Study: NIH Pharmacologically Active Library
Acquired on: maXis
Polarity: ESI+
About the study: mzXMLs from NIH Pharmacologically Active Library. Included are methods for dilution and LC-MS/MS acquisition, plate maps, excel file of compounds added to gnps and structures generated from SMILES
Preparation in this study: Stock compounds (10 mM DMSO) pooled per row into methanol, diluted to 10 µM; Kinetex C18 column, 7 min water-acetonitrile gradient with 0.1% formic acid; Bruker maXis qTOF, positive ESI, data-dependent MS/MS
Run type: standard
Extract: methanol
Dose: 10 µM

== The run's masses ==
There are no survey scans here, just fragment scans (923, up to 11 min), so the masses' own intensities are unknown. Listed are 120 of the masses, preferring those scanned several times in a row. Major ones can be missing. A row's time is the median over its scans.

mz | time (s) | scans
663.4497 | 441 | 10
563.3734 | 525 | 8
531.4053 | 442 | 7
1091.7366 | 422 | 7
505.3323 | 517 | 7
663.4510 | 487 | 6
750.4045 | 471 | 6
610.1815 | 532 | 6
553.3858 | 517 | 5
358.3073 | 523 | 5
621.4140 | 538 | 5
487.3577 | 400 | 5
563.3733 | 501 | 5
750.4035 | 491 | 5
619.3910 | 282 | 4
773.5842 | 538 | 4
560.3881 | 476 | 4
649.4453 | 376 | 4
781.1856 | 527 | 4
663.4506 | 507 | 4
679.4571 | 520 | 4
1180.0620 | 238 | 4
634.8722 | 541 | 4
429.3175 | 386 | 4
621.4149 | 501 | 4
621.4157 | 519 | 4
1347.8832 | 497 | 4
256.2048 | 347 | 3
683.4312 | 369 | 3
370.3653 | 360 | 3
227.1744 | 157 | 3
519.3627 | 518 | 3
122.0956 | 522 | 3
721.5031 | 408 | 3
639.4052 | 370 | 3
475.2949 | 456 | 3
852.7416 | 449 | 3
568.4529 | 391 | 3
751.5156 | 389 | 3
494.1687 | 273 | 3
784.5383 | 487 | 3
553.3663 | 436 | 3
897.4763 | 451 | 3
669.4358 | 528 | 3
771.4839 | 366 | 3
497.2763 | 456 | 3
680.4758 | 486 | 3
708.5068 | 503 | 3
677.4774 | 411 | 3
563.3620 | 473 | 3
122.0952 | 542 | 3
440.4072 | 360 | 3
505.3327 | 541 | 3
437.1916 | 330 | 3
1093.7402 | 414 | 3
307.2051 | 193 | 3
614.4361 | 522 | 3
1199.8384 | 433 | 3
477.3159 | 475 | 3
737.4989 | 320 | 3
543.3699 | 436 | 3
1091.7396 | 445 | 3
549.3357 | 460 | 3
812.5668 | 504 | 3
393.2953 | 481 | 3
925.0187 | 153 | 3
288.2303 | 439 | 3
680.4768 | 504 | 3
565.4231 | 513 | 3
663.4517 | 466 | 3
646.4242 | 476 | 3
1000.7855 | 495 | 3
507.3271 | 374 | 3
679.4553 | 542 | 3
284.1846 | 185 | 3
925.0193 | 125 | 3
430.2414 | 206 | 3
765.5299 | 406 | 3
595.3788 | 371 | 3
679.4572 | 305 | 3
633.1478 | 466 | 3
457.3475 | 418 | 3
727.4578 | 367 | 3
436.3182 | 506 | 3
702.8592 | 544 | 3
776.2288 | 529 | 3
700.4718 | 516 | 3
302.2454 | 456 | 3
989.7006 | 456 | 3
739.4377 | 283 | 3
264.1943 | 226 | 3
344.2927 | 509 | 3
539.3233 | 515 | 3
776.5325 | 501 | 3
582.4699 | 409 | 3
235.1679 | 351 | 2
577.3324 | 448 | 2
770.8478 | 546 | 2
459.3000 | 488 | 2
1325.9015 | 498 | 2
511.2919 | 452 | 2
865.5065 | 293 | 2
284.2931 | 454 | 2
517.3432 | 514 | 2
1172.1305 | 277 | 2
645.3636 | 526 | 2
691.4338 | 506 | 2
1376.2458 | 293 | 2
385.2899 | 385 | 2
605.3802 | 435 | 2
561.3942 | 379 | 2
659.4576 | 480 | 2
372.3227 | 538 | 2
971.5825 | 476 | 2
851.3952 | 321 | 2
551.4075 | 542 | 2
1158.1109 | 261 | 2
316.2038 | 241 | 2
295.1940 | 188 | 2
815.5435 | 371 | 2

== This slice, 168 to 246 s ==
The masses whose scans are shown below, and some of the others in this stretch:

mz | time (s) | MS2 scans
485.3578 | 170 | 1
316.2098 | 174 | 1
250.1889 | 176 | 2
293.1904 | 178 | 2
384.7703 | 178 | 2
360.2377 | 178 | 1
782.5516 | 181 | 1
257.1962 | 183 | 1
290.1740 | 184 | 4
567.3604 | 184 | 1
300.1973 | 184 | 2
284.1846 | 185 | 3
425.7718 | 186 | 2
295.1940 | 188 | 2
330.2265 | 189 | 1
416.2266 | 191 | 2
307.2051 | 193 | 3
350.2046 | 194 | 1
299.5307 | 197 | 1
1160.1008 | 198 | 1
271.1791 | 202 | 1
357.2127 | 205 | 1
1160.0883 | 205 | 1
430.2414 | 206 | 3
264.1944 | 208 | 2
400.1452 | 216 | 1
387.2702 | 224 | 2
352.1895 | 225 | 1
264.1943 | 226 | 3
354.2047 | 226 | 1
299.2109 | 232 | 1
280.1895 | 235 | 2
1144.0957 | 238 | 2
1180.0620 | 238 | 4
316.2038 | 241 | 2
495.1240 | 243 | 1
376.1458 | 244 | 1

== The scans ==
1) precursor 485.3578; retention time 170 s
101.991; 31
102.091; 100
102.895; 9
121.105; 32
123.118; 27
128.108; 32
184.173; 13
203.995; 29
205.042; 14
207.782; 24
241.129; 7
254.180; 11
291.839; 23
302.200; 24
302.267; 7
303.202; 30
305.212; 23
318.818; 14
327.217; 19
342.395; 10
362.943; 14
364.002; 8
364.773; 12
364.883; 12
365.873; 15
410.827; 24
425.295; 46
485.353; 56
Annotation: Tentative composition C26H49N2O6+.

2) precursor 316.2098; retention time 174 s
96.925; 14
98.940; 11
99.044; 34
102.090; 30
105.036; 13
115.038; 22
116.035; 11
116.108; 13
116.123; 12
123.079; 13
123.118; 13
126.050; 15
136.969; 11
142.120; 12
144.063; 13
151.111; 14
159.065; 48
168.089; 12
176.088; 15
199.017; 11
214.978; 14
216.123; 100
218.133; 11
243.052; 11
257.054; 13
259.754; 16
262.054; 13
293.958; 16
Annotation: [M+H]+ of C16H29NO5; best candidate, uncertain: COC(=O)CCC(=O)OCCN1C(C)(C)CC(O)CC1(C)C.
Ranked candidates for C16H29NO5 [M+H]+:
COC(=O)CCC(=O)OCCN1C(C)(C)CC(O)CC1(C)C 0.67
none of these 0.33
Peak formulas, by exact mass:
99.044: C5H7O2+
102.090: C5H12NO+
115.038: C5H7O3+
116.035: C4H6NO3+
116.108: C6H14NO+
123.079: C8H11O+
144.063: C6H10NO3+
151.111: C10H15O+
159.065: C7H11O4+
216.123: C10H18NO4+

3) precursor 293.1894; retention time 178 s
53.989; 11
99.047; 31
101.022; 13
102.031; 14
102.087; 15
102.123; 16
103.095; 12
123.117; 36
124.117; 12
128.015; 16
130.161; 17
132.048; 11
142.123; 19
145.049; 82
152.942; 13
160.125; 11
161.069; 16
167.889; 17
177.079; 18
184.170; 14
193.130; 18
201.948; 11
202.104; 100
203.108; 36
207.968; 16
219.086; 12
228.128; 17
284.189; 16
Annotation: Tentative composition C16H25N2O3+. A better scan would help confirm this. Much of the strong signal is not assigned to this ion.

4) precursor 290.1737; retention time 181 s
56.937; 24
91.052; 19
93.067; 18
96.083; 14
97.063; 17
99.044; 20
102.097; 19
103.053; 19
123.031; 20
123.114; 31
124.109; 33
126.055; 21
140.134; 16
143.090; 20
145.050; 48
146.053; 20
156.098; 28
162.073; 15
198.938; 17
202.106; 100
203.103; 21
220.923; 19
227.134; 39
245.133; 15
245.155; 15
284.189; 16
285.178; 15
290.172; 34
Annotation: Ion formula C17H24NO3+; adduct and structure open. A better scan would help confirm this. Much of the strong signal is not assigned to this ion.

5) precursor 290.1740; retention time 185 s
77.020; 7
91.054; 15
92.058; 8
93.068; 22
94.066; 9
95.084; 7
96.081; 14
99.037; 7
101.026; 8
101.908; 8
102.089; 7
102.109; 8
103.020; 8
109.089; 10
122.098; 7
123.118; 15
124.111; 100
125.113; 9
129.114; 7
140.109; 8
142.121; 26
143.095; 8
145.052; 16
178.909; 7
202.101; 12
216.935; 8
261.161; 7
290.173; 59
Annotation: Ion formula C17H24NO3+; adduct and structure open. Class: Tropane alkaloids.
Peak formulas, by exact mass:
91.054: C7H7+
93.068: C7H9+
94.066: C6H8N+
95.084: C7H11+
96.081: C6H10N+
122.098: C8H12N+
123.118: C9H15+
124.111: C8H14N+
142.121: C8H16NO+
290.173: precursor

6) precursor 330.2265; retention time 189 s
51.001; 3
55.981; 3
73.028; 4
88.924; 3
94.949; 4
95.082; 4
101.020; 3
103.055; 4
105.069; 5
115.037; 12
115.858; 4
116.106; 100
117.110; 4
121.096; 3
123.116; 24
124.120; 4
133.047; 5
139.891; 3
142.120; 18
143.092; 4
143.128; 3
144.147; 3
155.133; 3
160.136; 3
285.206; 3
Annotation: Likely formula C17H31NO5 ([M+H]+, ion C17H32NO5+). Class: Fatty Acyls.
Ranked candidates for C17H31NO5 [M+H]+:
COCCN1C(C)(C)CC(OC(=O)CCCC(=O)O)CC1(C)C (in silico) 0.09
COCCN1C(C)(C)CC(OC(=O)CCC(=O)OC)CC1(C)C (in silico) 0.06
none of these 0.85
Peak formulas, by exact mass:
105.069: C8H9+
115.037: C5H7O3+
116.106: C6H14NO+
123.116: C9H15+
142.120: C8H16NO+

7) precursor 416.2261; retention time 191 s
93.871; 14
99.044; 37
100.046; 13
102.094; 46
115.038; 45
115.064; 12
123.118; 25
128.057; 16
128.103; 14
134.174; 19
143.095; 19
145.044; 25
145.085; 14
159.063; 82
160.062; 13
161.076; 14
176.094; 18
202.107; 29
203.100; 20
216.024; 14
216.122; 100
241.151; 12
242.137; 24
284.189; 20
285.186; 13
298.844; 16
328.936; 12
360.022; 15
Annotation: Ion formula C20H34NO8+; adduct and structure open. A better scan would help confirm this. Much of the strong signal is not assigned to this ion.

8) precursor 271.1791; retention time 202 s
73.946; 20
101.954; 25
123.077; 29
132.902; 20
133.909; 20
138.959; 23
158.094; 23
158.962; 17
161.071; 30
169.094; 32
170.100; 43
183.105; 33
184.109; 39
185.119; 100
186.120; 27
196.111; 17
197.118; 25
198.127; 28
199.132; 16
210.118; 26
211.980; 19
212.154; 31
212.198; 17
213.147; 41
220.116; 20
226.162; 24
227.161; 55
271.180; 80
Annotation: Tentative composition C17H23N2O+. A better scan would help confirm this. Much of the strong signal is not assigned to this ion.

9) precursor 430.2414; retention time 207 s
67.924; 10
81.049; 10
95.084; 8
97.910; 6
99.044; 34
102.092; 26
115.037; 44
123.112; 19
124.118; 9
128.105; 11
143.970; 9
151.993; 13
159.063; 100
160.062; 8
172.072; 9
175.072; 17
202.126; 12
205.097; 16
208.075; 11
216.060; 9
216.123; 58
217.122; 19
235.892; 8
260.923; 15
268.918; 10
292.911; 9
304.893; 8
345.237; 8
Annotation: Likely COC(=O)CCC(=O)OCCN1C(C)(C)CC(OC(=O)CCC(=O)OC)CC1(C)C (C21H35NO8, [M+H]+). A better scan would help confirm this.
Ranked candidates for C21H35NO8 [M+H]+:
COC(=O)CCC(=O)OCCN1C(C)(C)CC(OC(=O)CCC(=O)OC)CC1(C)C 0.73
none of these 0.27
Peak formulas, by exact mass:
95.084: C7H11+
99.044: C5H7O2+
102.092: C5H12NO+
128.105: C7H14NO+
159.063: C7H11O4+ (piece *CCOC(=O)CCC(=O)OC)
160.062: C6H10NO4+
208.075: C14H10NO+
216.123: C10H18NO4+
217.122: C14H17O2+

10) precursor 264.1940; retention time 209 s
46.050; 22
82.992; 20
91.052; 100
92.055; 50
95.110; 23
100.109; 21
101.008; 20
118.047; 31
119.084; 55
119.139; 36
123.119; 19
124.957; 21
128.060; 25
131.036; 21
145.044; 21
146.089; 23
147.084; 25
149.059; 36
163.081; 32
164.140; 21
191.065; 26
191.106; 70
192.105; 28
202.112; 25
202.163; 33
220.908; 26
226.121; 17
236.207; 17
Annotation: Tentative composition C16H26NO2+. Much of the strong signal is not assigned to this ion.

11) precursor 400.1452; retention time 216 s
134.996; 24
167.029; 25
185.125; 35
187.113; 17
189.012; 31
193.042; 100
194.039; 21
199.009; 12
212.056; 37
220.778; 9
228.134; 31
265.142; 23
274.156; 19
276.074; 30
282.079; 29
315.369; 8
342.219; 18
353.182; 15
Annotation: Likely Reduced haloperidol, OC(CCCN1CCC(O)(c2ccc(Cl)cc2)CC1)c1ccc(F)cc1 (C21H25ClFNO2, [M+Na]+). This ion alone may not settle the call.
Peak formulas, by exact mass:
276.074: C13H16ClNNaO2+

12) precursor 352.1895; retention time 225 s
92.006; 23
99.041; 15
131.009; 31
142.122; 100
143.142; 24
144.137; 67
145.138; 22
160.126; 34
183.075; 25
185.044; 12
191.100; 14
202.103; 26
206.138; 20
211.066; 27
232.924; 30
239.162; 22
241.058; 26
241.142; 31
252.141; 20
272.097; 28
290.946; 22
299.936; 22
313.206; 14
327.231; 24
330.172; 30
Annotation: [M]+ of C22H26NO3; best candidate, uncertain: clidinium, C[N+]12CCC(CC1)C(OC(=O)C(O)(c1ccccc1)c1ccccc1)C2. Much of the strong signal is not assigned to this ion.

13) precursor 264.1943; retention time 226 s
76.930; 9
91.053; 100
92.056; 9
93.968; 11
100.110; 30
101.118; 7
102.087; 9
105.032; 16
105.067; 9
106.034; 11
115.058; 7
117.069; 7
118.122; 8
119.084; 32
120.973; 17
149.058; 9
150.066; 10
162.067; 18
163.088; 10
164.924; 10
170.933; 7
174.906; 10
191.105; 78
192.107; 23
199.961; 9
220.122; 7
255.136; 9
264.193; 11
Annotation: Ion formula C16H26NO2+; adduct and structure open. Class: Benzene and substituted derivatives.
Peak formulas, by exact mass:
91.053: C7H7+
105.032: C7H5O+
117.069: C9H9+
118.122: C6H16NO+
119.084: C9H11+
149.058: C9H9O2+
191.105: C12H15O2+ loss of C4H11N
264.193: precursor

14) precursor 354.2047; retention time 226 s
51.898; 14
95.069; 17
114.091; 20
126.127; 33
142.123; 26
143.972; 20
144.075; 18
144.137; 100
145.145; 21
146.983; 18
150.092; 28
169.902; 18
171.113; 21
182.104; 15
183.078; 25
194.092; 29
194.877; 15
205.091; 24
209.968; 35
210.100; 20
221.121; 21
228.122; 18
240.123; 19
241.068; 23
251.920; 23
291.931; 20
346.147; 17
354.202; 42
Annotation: Ion formula C22H28NO3+; adduct and structure open. A better scan would help confirm this.

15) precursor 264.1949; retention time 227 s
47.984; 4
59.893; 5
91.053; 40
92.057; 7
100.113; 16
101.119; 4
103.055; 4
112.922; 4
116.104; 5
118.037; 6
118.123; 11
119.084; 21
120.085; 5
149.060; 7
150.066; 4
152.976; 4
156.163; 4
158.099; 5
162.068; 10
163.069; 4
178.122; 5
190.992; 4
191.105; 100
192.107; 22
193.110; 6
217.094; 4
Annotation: Best structure, with high confidence: Butetamate, CCC(C(=O)OCCN(CC)CC)c1ccccc1 (C16H25NO2, [M+H]+).
Ranked candidates for C16H25NO2 [M+H]+:
Butetamate, CCC(C(=O)OCCN(CC)CC)c1ccccc1 1.00
none of these 0.00
Peak formulas, by exact mass:
91.053: C7H7+ benzyl/tropylium
100.113: C6H14N+ (piece *CCN(CC)CC)
118.123: C6H16NO+ (piece *OCCN(CC)CC)
119.084: C9H11+ (piece *C(CC)c1ccccc1)
149.060: C9H9O2+
178.122: C11H16NO+ loss of C5H10O
191.105: C12H15O2+ (piece *CCOC(=O)C(CC)c1ccccc1)

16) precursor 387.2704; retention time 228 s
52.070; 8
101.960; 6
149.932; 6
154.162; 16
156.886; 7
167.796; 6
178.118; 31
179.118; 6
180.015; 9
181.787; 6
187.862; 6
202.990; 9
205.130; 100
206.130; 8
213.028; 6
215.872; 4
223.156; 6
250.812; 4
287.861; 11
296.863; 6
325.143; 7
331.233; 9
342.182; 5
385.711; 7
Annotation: Tentative composition C20H36N4NaO2+. A better scan would help confirm this.
Peak formulas, by exact mass:
179.118: C10H15N2O+
205.130: C10H18N2NaO+
223.156: C11H19N4O+
331.233: C18H32N2NaO2+ loss of C2H4N2

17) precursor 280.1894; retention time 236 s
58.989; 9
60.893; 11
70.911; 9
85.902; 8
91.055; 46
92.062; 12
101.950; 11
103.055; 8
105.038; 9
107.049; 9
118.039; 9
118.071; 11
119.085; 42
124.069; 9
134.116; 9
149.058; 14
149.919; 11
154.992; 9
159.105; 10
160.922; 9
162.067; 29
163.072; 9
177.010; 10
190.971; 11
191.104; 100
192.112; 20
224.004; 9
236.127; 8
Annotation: Likely formula C16H25NO3 ([M+H]+, ion C16H26NO3+).
Ranked candidates for C16H25NO3 [M+H]+:
CCC(C(=O)OCCN(CC)CCO)c1ccccc1 (in silico) 0.11
none of these 0.89
Peak formulas, by exact mass:
91.055: C7H7+
103.055: C8H7+
107.049: C7H7O+
119.085: C9H11+
134.116: C6H16NO2+
149.058: C9H9O2+
191.104: C12H15O2+ loss of C4H11NO
236.127: C13H18NO3+ loss of C3H8

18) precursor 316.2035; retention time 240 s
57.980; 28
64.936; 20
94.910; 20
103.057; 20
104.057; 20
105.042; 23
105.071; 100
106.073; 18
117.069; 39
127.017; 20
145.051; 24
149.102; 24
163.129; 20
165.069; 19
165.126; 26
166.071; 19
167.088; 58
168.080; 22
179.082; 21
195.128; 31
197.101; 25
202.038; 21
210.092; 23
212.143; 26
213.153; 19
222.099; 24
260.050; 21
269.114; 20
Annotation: [M+H]+ of C23H25N; best candidate, uncertain: fendiline, CC(NCCC(c1ccccc1)c1ccccc1)c1ccccc1. Much of the strong signal is not assigned to this ion.

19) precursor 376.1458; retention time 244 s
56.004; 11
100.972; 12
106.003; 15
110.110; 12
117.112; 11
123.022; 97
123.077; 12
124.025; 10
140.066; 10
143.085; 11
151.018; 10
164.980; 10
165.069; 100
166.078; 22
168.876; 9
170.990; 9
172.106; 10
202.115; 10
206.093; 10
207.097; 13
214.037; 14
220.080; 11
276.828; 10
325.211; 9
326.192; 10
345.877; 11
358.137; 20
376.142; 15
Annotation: [M+H]+ of C21H23ClFNO2; best candidate, uncertain: Haloperidol, O=C(CCCN1CCC(O)(c2ccc(Cl)cc2)CC1)c1ccc(F)cc1. Class: Organooxygen compounds.
Ranked candidates for C21H23ClFNO2 [M+H]+:
Haloperidol, O=C(CCCN1CCC(O)(c2ccc(Cl)cc2)CC1)c1ccc(F)cc1 0.58
O=C(CCCN1CCC(O)(c2ccc(Cl)cc2)CC1)c1ccccc1F 0.24
O=C(CCCN1CCC(O)(c2ccccc2Cl)CC1)c1ccc(F)cc1 0.04
none of these 0.14
Peak formulas, by exact mass:
106.003: C3H5ClNO+
166.078: C7H14ClFN+
206.093: C9H17ClNO2+
358.137: C21H22ClFNO+ loss of H2O

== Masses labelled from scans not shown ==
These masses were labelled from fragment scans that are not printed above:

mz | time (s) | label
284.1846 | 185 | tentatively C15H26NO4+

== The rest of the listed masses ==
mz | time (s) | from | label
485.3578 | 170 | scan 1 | tentatively C26H49N2O6+
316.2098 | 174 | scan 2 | tentatively COC(=O)CCC(=O)OCCN1C(C)(C)CC(O)CC1(C)C, C16H29NO5 [M+H]+, usually a lab contaminant
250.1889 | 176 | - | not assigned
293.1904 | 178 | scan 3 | tentatively C16H25N2O3+ (the spectrum may be mixed)
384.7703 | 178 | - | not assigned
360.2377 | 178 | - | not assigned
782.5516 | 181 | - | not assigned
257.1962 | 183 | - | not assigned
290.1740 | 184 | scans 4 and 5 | probably C17H24NO3+ (the spectrum may be mixed)
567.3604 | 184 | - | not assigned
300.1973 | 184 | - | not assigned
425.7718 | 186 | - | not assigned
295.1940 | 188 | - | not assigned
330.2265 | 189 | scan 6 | probably C17H31NO5 [M+H]+
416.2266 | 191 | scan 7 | probably C20H34NO8+ (the spectrum may be mixed)
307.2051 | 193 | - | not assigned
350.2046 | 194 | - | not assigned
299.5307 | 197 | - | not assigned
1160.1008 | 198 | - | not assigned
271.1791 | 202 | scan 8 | tentatively C17H23N2O+ (the spectrum may be mixed)
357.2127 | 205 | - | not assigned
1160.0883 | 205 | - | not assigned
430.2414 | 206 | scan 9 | likely COC(=O)CCC(=O)OCCN1C(C)(C)CC(OC(=O)CCC(=O)OC)CC1(C)C, C21H35NO8 [M+H]+, usually a lab contaminant
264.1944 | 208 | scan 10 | tentatively C16H26NO2+ (the spectrum may be mixed)
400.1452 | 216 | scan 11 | likely Reduced haloperidol, C21H25ClFNO2 [M+Na]+
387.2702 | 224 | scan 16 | tentatively C20H36N4NaO2+
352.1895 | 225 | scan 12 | tentatively clidinium, C22H26NO3 [M]+ (the spectrum may be mixed)
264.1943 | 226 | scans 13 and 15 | Butetamate, C16H25NO2 [M+H]+
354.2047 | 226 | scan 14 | probably C22H28NO3+
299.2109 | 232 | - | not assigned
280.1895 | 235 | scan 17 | probably C16H25NO3 [M+H]+
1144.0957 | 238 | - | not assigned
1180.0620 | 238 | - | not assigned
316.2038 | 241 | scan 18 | tentatively fendiline, C23H25N [M+H]+ (the spectrum may be mixed)
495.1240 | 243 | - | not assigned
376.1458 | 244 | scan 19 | tentatively Haloperidol, C21H23ClFNO2 [M+H]+